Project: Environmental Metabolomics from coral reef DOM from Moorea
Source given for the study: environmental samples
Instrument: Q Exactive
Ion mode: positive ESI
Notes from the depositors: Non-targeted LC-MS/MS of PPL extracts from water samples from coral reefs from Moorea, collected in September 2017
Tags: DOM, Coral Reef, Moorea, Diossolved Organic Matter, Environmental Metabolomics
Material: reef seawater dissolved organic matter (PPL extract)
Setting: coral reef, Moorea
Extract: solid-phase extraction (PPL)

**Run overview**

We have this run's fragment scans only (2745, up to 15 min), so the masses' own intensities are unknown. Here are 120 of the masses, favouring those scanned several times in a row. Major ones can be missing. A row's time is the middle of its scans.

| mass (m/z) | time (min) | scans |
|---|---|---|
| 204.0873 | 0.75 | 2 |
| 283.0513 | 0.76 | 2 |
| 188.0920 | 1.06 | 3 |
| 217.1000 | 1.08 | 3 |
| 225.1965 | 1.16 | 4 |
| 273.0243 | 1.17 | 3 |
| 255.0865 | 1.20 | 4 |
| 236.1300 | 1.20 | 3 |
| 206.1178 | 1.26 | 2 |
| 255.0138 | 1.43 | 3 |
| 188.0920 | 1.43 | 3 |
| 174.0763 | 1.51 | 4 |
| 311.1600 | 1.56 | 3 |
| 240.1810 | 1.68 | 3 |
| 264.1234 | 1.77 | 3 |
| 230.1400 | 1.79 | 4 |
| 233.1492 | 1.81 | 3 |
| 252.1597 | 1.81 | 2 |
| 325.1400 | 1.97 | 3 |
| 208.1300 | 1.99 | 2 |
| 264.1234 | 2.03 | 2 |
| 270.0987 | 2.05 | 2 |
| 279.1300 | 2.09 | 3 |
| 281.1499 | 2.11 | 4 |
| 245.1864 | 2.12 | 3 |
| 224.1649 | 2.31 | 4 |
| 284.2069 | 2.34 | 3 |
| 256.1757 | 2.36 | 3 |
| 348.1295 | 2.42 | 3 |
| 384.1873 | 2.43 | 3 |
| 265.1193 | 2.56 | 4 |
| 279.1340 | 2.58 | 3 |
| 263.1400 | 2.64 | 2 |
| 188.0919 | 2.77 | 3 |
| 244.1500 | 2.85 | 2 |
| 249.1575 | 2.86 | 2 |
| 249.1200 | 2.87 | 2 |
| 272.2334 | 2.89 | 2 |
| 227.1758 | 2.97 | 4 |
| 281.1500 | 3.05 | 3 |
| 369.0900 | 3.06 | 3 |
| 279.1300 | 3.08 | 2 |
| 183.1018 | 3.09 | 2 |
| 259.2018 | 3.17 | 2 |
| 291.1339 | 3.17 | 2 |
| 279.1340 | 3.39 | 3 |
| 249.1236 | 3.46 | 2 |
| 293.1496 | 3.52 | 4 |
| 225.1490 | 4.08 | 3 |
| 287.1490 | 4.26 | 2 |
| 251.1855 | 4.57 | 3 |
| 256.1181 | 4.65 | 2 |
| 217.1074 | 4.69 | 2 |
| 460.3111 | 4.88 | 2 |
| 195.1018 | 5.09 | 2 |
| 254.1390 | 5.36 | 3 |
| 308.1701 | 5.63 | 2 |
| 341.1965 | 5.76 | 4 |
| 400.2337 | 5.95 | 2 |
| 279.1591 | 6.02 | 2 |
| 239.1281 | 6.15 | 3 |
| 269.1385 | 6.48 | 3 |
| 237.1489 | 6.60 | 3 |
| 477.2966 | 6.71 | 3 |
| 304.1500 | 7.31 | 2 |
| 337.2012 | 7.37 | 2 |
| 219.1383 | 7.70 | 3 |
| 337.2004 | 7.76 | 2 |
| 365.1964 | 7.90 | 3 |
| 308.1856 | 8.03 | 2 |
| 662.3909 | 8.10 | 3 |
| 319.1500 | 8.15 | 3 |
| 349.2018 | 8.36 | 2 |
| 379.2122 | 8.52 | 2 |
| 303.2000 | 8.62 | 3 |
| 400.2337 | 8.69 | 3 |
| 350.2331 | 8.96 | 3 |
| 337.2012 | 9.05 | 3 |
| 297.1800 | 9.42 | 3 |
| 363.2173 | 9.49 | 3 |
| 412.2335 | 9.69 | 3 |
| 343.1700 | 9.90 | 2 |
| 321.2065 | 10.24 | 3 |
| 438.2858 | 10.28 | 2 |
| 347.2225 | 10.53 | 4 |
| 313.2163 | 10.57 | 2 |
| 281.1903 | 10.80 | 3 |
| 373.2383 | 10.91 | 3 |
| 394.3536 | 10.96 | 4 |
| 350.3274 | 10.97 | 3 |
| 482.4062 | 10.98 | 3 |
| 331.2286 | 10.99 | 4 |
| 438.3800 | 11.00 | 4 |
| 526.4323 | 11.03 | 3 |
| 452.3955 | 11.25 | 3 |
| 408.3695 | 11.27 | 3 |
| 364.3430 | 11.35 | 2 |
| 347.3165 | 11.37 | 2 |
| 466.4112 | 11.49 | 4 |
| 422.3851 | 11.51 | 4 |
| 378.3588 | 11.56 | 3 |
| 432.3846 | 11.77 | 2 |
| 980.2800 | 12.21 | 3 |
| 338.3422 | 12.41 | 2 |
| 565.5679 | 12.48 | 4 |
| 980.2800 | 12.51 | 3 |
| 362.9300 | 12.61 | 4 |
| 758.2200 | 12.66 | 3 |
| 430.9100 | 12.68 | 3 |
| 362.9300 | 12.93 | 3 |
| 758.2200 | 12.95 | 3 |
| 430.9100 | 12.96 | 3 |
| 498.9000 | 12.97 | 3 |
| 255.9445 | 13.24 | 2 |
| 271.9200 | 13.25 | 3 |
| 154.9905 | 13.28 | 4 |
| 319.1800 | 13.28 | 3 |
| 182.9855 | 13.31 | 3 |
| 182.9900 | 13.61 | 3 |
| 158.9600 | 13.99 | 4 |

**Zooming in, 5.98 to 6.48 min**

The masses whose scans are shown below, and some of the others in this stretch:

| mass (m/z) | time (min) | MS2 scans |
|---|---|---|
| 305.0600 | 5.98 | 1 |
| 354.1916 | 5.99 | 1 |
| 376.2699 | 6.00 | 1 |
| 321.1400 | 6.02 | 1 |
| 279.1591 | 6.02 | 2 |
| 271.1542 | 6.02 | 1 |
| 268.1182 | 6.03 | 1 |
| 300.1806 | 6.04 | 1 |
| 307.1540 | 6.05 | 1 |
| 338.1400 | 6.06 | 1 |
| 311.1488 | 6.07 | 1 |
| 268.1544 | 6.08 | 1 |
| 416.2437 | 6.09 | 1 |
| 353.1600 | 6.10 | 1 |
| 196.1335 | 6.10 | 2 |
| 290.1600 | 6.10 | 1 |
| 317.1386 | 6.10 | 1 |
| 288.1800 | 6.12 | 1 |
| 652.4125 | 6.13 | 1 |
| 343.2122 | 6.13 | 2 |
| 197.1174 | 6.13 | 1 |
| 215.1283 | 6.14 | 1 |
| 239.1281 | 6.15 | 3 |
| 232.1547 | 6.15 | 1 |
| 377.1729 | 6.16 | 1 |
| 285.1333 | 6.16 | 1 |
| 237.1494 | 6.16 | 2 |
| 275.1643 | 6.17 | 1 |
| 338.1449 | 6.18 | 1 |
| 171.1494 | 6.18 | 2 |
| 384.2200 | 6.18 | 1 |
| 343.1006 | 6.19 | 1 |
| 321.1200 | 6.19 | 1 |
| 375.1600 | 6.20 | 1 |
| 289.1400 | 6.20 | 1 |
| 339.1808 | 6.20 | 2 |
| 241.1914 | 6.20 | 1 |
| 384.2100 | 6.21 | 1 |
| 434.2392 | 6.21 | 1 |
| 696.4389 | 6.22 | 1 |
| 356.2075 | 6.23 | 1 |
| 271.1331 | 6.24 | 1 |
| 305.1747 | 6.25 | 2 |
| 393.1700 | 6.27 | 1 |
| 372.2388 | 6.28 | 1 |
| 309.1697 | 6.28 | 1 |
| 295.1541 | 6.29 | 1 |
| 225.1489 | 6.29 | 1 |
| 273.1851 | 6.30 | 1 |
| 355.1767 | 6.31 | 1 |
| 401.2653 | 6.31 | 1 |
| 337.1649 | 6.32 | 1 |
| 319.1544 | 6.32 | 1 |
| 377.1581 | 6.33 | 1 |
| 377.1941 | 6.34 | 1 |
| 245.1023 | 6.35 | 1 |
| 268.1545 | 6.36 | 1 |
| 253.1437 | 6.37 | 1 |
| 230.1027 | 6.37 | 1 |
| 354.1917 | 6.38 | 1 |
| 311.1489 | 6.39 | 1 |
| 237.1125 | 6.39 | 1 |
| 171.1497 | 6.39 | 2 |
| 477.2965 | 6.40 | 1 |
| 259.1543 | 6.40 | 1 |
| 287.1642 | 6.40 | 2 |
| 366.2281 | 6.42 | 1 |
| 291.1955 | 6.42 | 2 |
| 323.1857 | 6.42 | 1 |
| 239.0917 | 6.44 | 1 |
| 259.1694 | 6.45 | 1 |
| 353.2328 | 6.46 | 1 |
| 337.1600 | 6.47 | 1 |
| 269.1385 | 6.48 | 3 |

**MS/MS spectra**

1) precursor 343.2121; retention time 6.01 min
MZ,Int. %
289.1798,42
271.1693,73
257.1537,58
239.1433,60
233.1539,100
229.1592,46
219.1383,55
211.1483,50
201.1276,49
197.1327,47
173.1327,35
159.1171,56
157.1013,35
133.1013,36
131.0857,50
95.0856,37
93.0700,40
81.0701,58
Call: Ion C18H31O6+, likely [M+H]+ of C18H30O6; structure open. Estimated probability 0.96.
Peaks: 289.1798 C18H25O3+; 271.1693 C18H23O2+; 257.1537 C17H21O2+; 239.1433 C17H19O+; 233.1539 C15H21O2+; 229.1592 C16H21O+; 211.1483 C16H19+; 197.1327 C15H17+; 173.1327 C13H17+; 159.1171 C12H15+; 157.1013 C12H13+; 133.1013 C10H13+; 95.0856 C7H11+; 93.0700 C7H9+; 81.0701 C6H9+

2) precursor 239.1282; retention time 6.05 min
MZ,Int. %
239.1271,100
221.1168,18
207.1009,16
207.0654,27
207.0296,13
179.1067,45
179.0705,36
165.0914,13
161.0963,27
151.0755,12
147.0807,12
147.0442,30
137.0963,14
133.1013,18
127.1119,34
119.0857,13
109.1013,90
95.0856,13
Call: Composition C13H19O4+; not identified further. Estimated probability 1.00.
Peaks: 239.1271 precursor; 221.1168 C13H17O3+; 207.1009 C12H15O3+; 179.1067 C11H15O2+; 179.0705 C10H11O3+; 165.0914 C10H13O2+; 161.0963 C11H13O+; 151.0755 C9H11O2+; 147.0807 C10H11O+; 137.0963 C9H13O+; 133.1013 C10H13+; 127.1119 C8H15O+; 119.0857 C9H11+; 109.1013 C8H13+; 95.0856 C7H11+

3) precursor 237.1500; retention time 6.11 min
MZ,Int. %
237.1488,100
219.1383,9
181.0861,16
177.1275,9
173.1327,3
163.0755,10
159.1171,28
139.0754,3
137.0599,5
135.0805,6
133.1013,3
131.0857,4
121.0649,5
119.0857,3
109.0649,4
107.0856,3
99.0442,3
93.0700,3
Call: Mass differences fit H2O to 219.1383, CH2O2 + H2O to 173.1327. Small ions: 173.1327 C13H17+, 159.1171 C12H15+, 139.0754 C8H11O2+, 137.0599 C8H9O2+, 135.0805 C9H11O+, 133.1013 C10H13+, 121.0649 C8H9O+, 119.0857 C9H11+, 109.0649 C7H9O+, 107.0856 C8H11+, 99.0442 C5H7O2+, 93.0700 C7H9+. No confident formula. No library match.

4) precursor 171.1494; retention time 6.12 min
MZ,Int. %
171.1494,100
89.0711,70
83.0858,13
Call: Ion C9H19N2O+, likely [M+H]+ of C9H18N2O; structure open. Estimated probability 0.89.
Peaks: 171.1494 precursor; 89.0711 C3H9N2O+; 83.0858 C6H11+
Ranked candidates for C9H18N2O [M+H]+: 3-Cyclohexyl-1,1-dimethylurea, CN(C)C(=O)NC1CCCCC1 (0.14); 1-Cyclohexyl-3-ethylurea, CCNC(=O)NC1CCCCC1 (0.05); something else (0.81)

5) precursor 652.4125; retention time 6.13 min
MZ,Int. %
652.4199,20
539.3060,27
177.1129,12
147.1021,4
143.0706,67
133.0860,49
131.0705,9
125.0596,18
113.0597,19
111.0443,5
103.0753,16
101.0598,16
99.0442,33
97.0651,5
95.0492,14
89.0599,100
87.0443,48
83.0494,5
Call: [M+NH4]+ of C28H58O15; a weak lead is HO-PEG14-OH, OCCOCCOCCOCCOCCOCCOCCOCCOCCOCCOCCOCCOCCOCCO or something close to it. Estimated probability 0.50.
Peaks: 652.4199 precursor; 539.3060 C25H47O12+; 177.1129 C8H17O4+; 147.1021 C7H15O3+; 143.0706 C7H11O3+; 133.0860 C6H13O3+; 131.0705 C6H11O3+; 125.0596 C7H9O2+; 113.0597 C6H9O2+; 111.0443 C6H7O2+; 103.0753 C5H11O2+; 101.0598 C5H9O2+; 99.0442 C5H7O2+; 97.0651 C6H9O+; 95.0492 C6H7O+; 89.0599 C4H9O2+; 87.0443 C4H7O2+; 83.0494 C5H7O+

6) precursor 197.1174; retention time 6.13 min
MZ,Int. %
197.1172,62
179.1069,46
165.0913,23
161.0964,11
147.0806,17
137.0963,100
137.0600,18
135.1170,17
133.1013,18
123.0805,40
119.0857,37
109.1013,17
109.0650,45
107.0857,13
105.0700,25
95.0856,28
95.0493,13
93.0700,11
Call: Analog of Methyl jasmonate (CCC=CCC1C(=O)CCC1CC(=O)OC); mass difference -28.0313, -C2H4. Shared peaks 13, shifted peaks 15. Formula C11H16O3, [M+H]+. The scaffold is a hypothesis.
Peaks: 197.1172 precursor; 179.1069 C11H15O2+; 165.0913 C10H13O2+; 161.0964 C11H13O+; 147.0806 C10H11O+; 137.0963 C9H13O+; 137.0600 C8H9O2+; 133.1013 C10H13+; 123.0805 C8H11O+; 119.0857 C9H11+; 109.1013 C8H13+; 109.0650 C7H9O+; 107.0857 C8H11+; 105.0700 C8H9+; 95.0856 C7H11+; 95.0493 C6H7O+; 93.0700 C7H9+

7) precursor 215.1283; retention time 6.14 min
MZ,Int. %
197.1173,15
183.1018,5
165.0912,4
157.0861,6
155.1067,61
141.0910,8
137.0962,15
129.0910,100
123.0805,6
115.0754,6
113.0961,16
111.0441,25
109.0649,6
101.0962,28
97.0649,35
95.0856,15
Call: Composition C11H19O4+; not identified further. Estimated probability 0.99.
Peaks: 197.1173 C11H17O3+; 183.1018 C10H15O3+; 165.0912 C10H13O2+; 157.0861 C8H13O3+; 155.1067 C9H15O2+; 141.0910 C8H13O2+; 137.0962 C9H13O+; 129.0910 C7H13O2+; 123.0805 C8H11O+; 115.0754 C6H11O2+; 113.0961 C7H13O+; 111.0441 C6H7O2+; 109.0649 C7H9O+; 101.0962 C6H13O+; 97.0649 C6H9O+; 95.0856 C7H11+

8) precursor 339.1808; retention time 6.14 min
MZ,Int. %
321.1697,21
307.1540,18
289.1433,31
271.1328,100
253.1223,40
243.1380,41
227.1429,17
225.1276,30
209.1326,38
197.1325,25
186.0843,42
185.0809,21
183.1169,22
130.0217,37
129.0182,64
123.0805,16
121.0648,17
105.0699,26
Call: Ion C18H27O6+, likely [M+H]+ of C18H26O6; structure open. Estimated probability 0.97.
Peaks: 321.1697 C18H25O5+; 307.1540 C17H23O5+; 289.1433 C17H21O4+; 271.1328 C17H19O3+; 253.1223 C17H17O2+; 243.1380 C16H19O2+; 227.1429 C16H19O+; 225.1276 C16H17O+; 209.1326 C16H17+; 197.1325 C15H17+; 185.0809 C9H13O4+; 183.1169 C14H15+; 129.0182 C5H5O4+; 123.0805 C8H11O+; 121.0648 C8H9O+; 105.0699 C8H9+

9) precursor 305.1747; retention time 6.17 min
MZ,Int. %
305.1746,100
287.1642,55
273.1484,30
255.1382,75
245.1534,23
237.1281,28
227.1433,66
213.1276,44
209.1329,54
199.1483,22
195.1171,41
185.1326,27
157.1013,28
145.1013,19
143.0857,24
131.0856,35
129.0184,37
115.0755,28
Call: Composition C18H25O4+; not identified further. Estimated probability 1.00.
Peaks: 305.1746 precursor; 287.1642 C18H23O3+; 273.1484 C17H21O3+; 255.1382 C17H19O2+; 245.1534 C16H21O2+; 237.1281 C17H17O+; 227.1433 C16H19O+; 213.1276 C15H17O+; 209.1329 C16H17+; 199.1483 C15H19+; 195.1171 C15H15+; 185.1326 C14H17+; 157.1013 C12H13+; 143.0857 C11H11+; 129.0184 C5H5O4+; 115.0755 C6H11O2+

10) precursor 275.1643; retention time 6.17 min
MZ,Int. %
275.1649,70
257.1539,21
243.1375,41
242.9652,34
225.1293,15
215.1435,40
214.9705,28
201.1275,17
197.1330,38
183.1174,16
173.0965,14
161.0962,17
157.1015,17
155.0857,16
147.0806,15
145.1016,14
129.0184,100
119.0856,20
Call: Composition C17H23O3+; not identified further. Estimated probability 1.00.
Peaks: 275.1649 precursor; 257.1539 C17H21O2+; 243.1375 C16H19O2+; 215.1435 C15H19O+; 201.1275 C14H17O+; 197.1330 C15H17+; 183.1174 C14H15+; 173.0965 C12H13O+; 161.0962 C11H13O+; 157.1015 C12H13+; 155.0857 C12H11+; 147.0806 C10H11O+; 119.0856 C9H11+

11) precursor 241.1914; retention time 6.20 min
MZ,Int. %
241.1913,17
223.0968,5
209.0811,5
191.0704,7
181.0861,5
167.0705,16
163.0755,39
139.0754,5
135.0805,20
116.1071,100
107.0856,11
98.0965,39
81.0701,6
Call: Ion C13H25N2O2+, likely [M+H]+ of C13H24N2O2; structure open. Estimated probability 0.90.
Peaks: 241.1913 precursor; 139.0754 C8H11O2+; 116.1071 C6H14NO+; 107.0856 C8H11+; 98.0965 C6H12N+; 81.0701 C6H9+

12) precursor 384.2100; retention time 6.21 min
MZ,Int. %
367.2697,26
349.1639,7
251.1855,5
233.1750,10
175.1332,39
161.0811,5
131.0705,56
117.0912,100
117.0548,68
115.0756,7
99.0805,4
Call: Small ions: 131.0705 C6H11O3+, 117.0912 C6H13O2+, 117.0548 C5H9O3+, 115.0756 C6H11O2+. No confident formula. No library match.

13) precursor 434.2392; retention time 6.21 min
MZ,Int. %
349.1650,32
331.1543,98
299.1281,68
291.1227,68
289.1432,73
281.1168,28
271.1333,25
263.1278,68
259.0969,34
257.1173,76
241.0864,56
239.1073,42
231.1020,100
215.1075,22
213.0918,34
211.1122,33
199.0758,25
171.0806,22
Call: Best ion formula, uncertain: C20H36NO9+. Estimated probability 0.56.
Peaks: 349.1650 C19H25O6+; 331.1543 C19H23O5+; 289.1432 C17H21O4+; 271.1333 C17H19O3+; 231.1020 C14H15O3+; 215.1075 C14H15O2+; 213.0918 C14H13O2+; 211.1122 C15H15O+; 199.0758 C13H11O2+; 171.0806 C12H11O+

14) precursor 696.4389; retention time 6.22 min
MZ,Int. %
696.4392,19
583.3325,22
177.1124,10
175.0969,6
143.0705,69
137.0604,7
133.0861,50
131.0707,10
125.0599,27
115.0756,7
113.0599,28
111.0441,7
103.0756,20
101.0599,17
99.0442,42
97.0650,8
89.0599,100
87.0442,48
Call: Best ion formula, uncertain: C30H66NO16+. Another ion of the same compound would help confirm this. Estimated probability 0.68.
Peaks: 696.4392 precursor; 583.3325 C27H51O13+; 177.1124 C8H17O4+; 175.0969 C8H15O4+; 143.0705 C7H11O3+; 137.0604 C8H9O2+; 133.0861 C6H13O3+; 131.0707 C6H11O3+; 125.0599 C7H9O2+; 115.0756 C6H11O2+; 113.0599 C6H9O2+; 111.0441 C6H7O2+; 103.0756 C5H11O2+; 101.0599 C5H9O2+; 99.0442 C5H7O2+; 97.0650 C6H9O+; 89.0599 C4H9O2+; 87.0442 C4H7O2+

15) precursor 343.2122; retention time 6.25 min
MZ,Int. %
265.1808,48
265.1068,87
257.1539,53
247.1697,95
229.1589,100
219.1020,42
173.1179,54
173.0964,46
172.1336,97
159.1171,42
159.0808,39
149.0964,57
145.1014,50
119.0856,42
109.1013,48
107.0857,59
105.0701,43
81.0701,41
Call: Best ion formula, uncertain: C18H31O6+. Another ion of the same compound would help confirm this. Estimated probability 0.65.
Peaks: 265.1808 C16H25O3+; 257.1539 C17H21O2+; 247.1697 C16H23O2+; 229.1589 C16H21O+; 173.1179 C9H17O3+; 173.0964 C12H13O+; 159.1171 C12H15+; 159.0808 C11H11O+; 149.0964 C10H13O+; 119.0856 C9H11+; 109.1013 C8H13+; 107.0857 C8H11+; 105.0701 C8H9+; 81.0701 C6H9+

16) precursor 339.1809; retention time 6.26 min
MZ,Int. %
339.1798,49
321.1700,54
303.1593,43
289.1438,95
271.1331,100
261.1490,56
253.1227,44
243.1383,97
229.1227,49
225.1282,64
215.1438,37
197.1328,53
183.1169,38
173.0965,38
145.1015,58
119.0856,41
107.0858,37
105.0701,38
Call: Composition C18H27O6+; not identified further. Estimated probability 1.00.
Peaks: 339.1798 precursor; 321.1700 C18H25O5+; 303.1593 C18H23O4+; 289.1438 C17H21O4+; 271.1331 C17H19O3+; 261.1490 C16H21O3+; 253.1227 C17H17O2+; 243.1383 C16H19O2+; 229.1227 C15H17O2+; 225.1282 C16H17O+; 215.1438 C15H19O+; 197.1328 C15H17+; 183.1169 C14H15+; 173.0965 C12H13O+; 119.0856 C9H11+; 107.0858 C8H11+; 105.0701 C8H9+

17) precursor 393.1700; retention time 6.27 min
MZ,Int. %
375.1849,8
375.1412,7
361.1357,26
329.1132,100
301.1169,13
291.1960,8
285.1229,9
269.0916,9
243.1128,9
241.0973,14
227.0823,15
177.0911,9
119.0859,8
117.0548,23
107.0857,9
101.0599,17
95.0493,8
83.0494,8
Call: Small ions: 119.0859 C9H11+, 117.0548 C5H9O3+, 107.0857 C8H11+, 101.0599 C5H9O2+, 95.0493 C6H7O+, 83.0494 C5H7O+. No confident formula. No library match.

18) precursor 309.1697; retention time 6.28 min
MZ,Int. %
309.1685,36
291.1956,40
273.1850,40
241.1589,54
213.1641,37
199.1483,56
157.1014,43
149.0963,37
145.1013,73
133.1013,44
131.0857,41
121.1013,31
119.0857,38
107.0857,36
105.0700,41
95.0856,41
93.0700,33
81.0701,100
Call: Composition C17H25O5+; not identified further. Estimated probability 0.98.
Peaks: 309.1685 precursor; 213.1641 C16H21+; 199.1483 C15H19+; 157.1014 C12H13+; 149.0963 C10H13O+; 133.1013 C10H13+; 121.1013 C9H13+; 119.0857 C9H11+; 107.0857 C8H11+; 105.0700 C8H9+; 95.0856 C7H11+; 93.0700 C7H9+; 81.0701 C6H9+

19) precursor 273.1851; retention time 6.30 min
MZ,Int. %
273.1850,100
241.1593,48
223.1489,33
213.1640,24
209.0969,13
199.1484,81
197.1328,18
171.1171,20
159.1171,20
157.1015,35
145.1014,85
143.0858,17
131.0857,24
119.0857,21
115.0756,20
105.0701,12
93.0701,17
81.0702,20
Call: Composition C18H25O2+; not identified further. Estimated probability 0.96.
Peaks: 273.1850 precursor; 241.1593 C17H21O+; 223.1489 C17H19+; 213.1640 C16H21+; 199.1484 C15H19+; 197.1328 C15H17+; 171.1171 C13H15+; 159.1171 C12H15+; 157.1015 C12H13+; 143.0858 C11H11+; 119.0857 C9H11+; 115.0756 C6H11O2+; 105.0701 C8H9+; 93.0701 C7H9+; 81.0702 C6H9+

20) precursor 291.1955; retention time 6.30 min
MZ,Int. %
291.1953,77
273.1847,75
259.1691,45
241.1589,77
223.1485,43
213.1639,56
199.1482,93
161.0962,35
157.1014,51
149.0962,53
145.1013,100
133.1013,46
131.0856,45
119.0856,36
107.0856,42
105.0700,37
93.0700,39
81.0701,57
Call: Composition C18H27O3+; not identified further. Estimated probability 1.00.
Peaks: 291.1953 precursor; 273.1847 C18H25O2+; 259.1691 C17H23O2+; 241.1589 C17H21O+; 223.1485 C17H19+; 213.1639 C16H21+; 199.1482 C15H19+; 161.0962 C11H13O+; 157.1014 C12H13+; 149.0962 C10H13O+; 133.1013 C10H13+; 119.0856 C9H11+; 107.0856 C8H11+; 105.0700 C8H9+; 93.0700 C7H9+; 81.0701 C6H9+

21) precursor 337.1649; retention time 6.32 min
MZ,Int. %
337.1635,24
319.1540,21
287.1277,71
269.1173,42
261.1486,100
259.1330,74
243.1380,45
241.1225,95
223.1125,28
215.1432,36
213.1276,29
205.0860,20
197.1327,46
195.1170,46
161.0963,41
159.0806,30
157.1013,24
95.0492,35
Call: Ion C18H25O6+, likely [M+H]+ of C18H24O6; structure open. Estimated probability 0.97.
Peaks: 337.1635 precursor; 319.1540 C18H23O5+; 287.1277 C17H19O4+; 269.1173 C17H17O3+; 261.1486 C16H21O3+; 259.1330 C16H19O3+; 243.1380 C16H19O2+; 241.1225 C16H17O2+; 223.1125 C16H15O+; 215.1432 C15H19O+; 213.1276 C15H17O+; 205.0860 C12H13O3+; 197.1327 C15H17+; 195.1170 C15H15+; 161.0963 C11H13O+; 159.0806 C11H11O+; 157.1013 C12H13+; 95.0492 C6H7O+

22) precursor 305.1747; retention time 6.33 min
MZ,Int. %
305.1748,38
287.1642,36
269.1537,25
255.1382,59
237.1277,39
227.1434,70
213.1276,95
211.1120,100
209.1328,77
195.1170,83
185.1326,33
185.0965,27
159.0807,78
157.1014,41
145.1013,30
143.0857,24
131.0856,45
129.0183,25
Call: Composition C18H25O4+; not identified further. Estimated probability 1.00.
Peaks: 305.1748 precursor; 287.1642 C18H23O3+; 269.1537 C18H21O2+; 255.1382 C17H19O2+; 237.1277 C17H17O+; 227.1434 C16H19O+; 213.1276 C15H17O+; 211.1120 C15H15O+; 209.1328 C16H17+; 195.1170 C15H15+; 185.1326 C14H17+; 185.0965 C13H13O+; 159.0807 C11H11O+; 157.1014 C12H13+; 143.0857 C11H11+; 129.0183 C5H5O4+

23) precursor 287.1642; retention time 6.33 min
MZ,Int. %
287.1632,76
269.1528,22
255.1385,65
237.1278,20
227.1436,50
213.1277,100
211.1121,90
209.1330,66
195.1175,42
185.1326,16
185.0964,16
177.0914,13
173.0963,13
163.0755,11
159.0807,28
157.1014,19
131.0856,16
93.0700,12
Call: Composition C18H23O3+; not identified further. Estimated probability 1.00.
Peaks: 287.1632 precursor; 255.1385 C17H19O2+; 237.1278 C17H17O+; 227.1436 C16H19O+; 213.1277 C15H17O+; 211.1121 C15H15O+; 209.1330 C16H17+; 195.1175 C15H15+; 185.1326 C14H17+; 185.0964 C13H13O+; 177.0914 C11H13O2+; 173.0963 C12H13O+; 163.0755 C10H11O2+; 159.0807 C11H11O+; 157.1014 C12H13+; 93.0700 C7H9+

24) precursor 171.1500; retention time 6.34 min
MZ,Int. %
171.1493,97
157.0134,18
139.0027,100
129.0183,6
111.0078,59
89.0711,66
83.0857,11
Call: Ion C9H19N2O+, likely [M+H]+ of C9H18N2O; structure open. Much of the strong signal is not assigned to this ion.

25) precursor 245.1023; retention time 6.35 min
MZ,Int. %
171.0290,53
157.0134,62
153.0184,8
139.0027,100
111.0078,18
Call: Ion C11H17O6+, likely [M+H]+ of C11H16O6; structure open. Estimated probability 0.83.
Peaks: 171.0290 C7H7O5+; 157.0134 C6H5O5+; 111.0078 C5H3O3+

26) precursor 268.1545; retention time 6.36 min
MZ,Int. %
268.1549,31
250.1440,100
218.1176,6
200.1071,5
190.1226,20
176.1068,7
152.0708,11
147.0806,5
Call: Composition C14H22NO4+; not identified further. Estimated probability 1.00.
Peaks: 268.1549 precursor; 250.1440 C14H20NO3+; 218.1176 C13H16NO2+; 200.1071 C13H14NO+; 190.1226 C12H16NO+; 176.1068 C11H14NO+; 152.0708 C8H10NO2+; 147.0806 C10H11O+

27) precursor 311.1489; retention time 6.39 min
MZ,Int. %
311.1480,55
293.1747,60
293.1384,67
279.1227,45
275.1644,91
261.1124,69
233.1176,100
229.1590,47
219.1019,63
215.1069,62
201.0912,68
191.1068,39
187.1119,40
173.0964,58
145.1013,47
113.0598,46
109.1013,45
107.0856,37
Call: Ion C16H23O6+, likely [M+H]+ of C16H22O6; structure open. Estimated probability 0.83.
Peaks: 311.1480 precursor; 293.1384 C16H21O5+; 279.1227 C15H19O5+; 261.1124 C15H17O4+; 233.1176 C14H17O3+; 219.1019 C13H15O3+; 215.1069 C14H15O2+; 201.0912 C13H13O2+; 191.1068 C12H15O2+; 187.1119 C13H15O+; 173.0964 C12H13O+; 113.0598 C6H9O2+; 109.1013 C8H13+; 107.0856 C8H11+

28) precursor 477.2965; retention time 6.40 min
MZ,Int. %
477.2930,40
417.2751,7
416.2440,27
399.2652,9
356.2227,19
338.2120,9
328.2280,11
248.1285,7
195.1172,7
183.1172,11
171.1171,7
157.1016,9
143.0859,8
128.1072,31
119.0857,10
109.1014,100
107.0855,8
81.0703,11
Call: Ion C26H41N2O6+, likely [M+H]+ of C26H40N2O6; structure open. Estimated probability 0.78.
Peaks: 477.2930 precursor; 417.2751 C24H37N2O4+; 416.2440 C24H34NO5+; 399.2652 C24H35N2O3+; 356.2227 C22H30NO3+; 328.2280 C21H30NO2+; 248.1285 C14H18NO3+; 195.1172 C15H15+; 183.1172 C14H15+; 171.1171 C13H15+; 157.1016 C12H13+; 143.0859 C11H11+; 128.1072 C7H14NO+; 119.0857 C9H11+; 109.1014 C8H13+; 107.0855 C8H11+; 81.0703 C6H9+

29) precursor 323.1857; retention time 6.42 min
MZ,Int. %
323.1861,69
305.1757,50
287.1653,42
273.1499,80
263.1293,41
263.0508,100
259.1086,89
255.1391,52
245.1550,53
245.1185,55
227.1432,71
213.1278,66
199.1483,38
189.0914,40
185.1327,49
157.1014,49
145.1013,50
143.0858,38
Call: Best ion formula, uncertain: C18H27O5+. Estimated probability 0.81.
Peaks: 323.1861 precursor; 305.1757 C18H25O4+; 287.1653 C18H23O3+; 255.1391 C17H19O2+; 245.1185 C15H17O3+; 227.1432 C16H19O+; 213.1278 C15H17O+; 199.1483 C15H19+; 189.0914 C12H13O2+; 185.1327 C14H17+; 157.1014 C12H13+; 143.0858 C11H11+

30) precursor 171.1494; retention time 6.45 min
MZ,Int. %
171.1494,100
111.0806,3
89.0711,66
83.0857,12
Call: Ion C9H19N2O+, likely [M+H]+ of C9H18N2O; structure open. Estimated probability 0.89.
Peaks: 171.1494 precursor; 111.0806 C7H11O+; 89.0711 C3H9N2O+; 83.0857 C6H11+
Ranked candidates for C9H18N2O [M+H]+: 3-Cyclohexyl-1,1-dimethylurea, CN(C)C(=O)NC1CCCCC1 (0.14); 1-Cyclohexyl-3-ethylurea, CCNC(=O)NC1CCCCC1 (0.05); something else (0.81)

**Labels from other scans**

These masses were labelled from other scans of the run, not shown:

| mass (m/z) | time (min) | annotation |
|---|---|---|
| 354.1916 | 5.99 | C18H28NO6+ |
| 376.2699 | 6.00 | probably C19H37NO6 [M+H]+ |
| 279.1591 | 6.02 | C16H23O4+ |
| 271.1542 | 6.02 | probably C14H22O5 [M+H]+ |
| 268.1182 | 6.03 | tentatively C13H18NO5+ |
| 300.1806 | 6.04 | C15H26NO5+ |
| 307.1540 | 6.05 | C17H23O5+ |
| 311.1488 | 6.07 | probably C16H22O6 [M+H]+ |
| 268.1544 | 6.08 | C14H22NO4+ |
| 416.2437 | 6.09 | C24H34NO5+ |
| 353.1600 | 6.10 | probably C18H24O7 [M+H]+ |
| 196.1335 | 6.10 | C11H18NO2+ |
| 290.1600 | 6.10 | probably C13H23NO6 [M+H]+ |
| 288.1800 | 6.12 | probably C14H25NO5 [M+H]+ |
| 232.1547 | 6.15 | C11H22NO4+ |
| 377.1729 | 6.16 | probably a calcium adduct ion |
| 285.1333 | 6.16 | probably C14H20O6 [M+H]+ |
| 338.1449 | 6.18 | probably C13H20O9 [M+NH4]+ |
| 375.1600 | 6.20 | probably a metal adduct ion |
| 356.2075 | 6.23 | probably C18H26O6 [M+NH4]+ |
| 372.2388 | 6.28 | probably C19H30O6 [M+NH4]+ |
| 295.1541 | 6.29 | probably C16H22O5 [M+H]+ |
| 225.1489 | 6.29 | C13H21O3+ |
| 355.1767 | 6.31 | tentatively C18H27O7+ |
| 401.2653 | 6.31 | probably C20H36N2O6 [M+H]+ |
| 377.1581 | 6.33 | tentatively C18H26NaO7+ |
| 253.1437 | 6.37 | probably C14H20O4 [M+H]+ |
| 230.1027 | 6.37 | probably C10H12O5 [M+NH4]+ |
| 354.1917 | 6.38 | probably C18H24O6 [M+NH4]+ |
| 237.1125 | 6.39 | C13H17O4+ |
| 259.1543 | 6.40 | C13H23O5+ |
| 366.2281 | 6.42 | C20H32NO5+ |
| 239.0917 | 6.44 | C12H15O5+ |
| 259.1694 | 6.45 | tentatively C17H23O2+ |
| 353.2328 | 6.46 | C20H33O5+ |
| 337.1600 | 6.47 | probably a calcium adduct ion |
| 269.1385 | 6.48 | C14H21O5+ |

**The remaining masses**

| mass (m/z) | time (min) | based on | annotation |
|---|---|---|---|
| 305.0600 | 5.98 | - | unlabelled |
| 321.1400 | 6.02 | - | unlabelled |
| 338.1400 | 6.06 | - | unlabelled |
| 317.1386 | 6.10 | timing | probably [M+H-2H2O]+ of the molecule that gives 353.1600 (C18H24O7) |
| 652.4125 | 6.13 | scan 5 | tentatively HO-PEG14-OH or an isomer, C28H58O15 [M+NH4]+, usually a lab contaminant |
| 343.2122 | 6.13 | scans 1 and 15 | probably C18H30O6 [M+H]+ |
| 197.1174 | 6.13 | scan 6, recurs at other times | probably C11H16O3 [M+H]+ (perhaps background, or a peak's tail) |
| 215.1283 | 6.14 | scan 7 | C11H19O4+ |
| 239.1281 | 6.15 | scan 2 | C13H19O4+ |
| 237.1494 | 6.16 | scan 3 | unlabelled |
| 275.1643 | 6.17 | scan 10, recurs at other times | C17H23O3+ (perhaps background, or a peak's tail) |
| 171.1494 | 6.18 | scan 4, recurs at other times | probably C9H18N2O [M+H]+ (perhaps background, or a peak's tail) |
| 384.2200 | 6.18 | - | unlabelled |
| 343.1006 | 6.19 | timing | probably [M+Na]+ of the molecule that gives 338.1449 (C13H20O9) |
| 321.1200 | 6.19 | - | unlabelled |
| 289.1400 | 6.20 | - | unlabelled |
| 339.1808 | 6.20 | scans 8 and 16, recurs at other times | probably C18H26O6 [M+H]+ (perhaps background, or a peak's tail) |
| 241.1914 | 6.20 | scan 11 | probably C13H24N2O2 [M+H]+ |
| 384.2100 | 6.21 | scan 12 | unlabelled |
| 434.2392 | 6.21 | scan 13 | tentatively C20H36NO9+ |
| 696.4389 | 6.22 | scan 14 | tentatively C30H66NO16+ |
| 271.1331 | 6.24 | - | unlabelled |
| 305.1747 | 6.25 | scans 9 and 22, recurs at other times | C18H25O4+ (perhaps background, or a peak's tail) |
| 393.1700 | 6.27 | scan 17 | unlabelled |
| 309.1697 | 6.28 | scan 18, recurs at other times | C17H25O5+ (perhaps background, or a peak's tail) |
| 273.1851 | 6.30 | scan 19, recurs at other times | C18H25O2+ (perhaps background, or a peak's tail) |
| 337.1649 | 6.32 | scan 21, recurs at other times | probably C18H24O6 [M+H]+ (perhaps background, or a peak's tail) |
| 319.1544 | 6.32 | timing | probably [M+H-H2O]+ of the molecule that gives 354.1917 (C18H24O6) |
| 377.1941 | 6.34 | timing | probably [M+Na]+ of the molecule that gives 372.2388 (C19H30O6) |
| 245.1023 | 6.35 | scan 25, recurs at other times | probably C11H16O6 [M+H]+ (perhaps background, or a peak's tail) |
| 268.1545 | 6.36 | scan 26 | C14H22NO4+ |
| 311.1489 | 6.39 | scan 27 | probably C16H22O6 [M+H]+ |
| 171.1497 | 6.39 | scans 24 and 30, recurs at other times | probably C9H18N2O [M+H]+ (the spectrum may be mixed) (perhaps background, or a peak's tail) |
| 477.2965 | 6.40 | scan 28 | probably C26H40N2O6 [M+H]+ |
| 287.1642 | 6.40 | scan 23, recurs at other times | C18H23O3+ (perhaps background, or a peak's tail) |
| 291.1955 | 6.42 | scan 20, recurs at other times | C18H27O3+ (perhaps background, or a peak's tail) |
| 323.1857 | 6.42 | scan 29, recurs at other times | tentatively C18H27O5+ (perhaps background, or a peak's tail) |

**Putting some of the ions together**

- At 6.10 min, 2 masses probably come from one molecule, C18H24O7: 353.1600 [M+H]+ and 317.1386 [M+H-2H2O]+.
- At 6.18 min, 2 masses probably come from one molecule, C13H20O9: 338.1449 [M+NH4]+ and 343.1006 [M+Na]+.
- At 6.28 min, 2 masses probably come from one molecule, C19H30O6: 372.2388 [M+NH4]+ and 377.1941 [M+Na]+.
- At 6.38 min, 2 masses probably come from one molecule, C18H24O6: 354.1917 [M+NH4]+ and 319.1544 [M+H-H2O]+.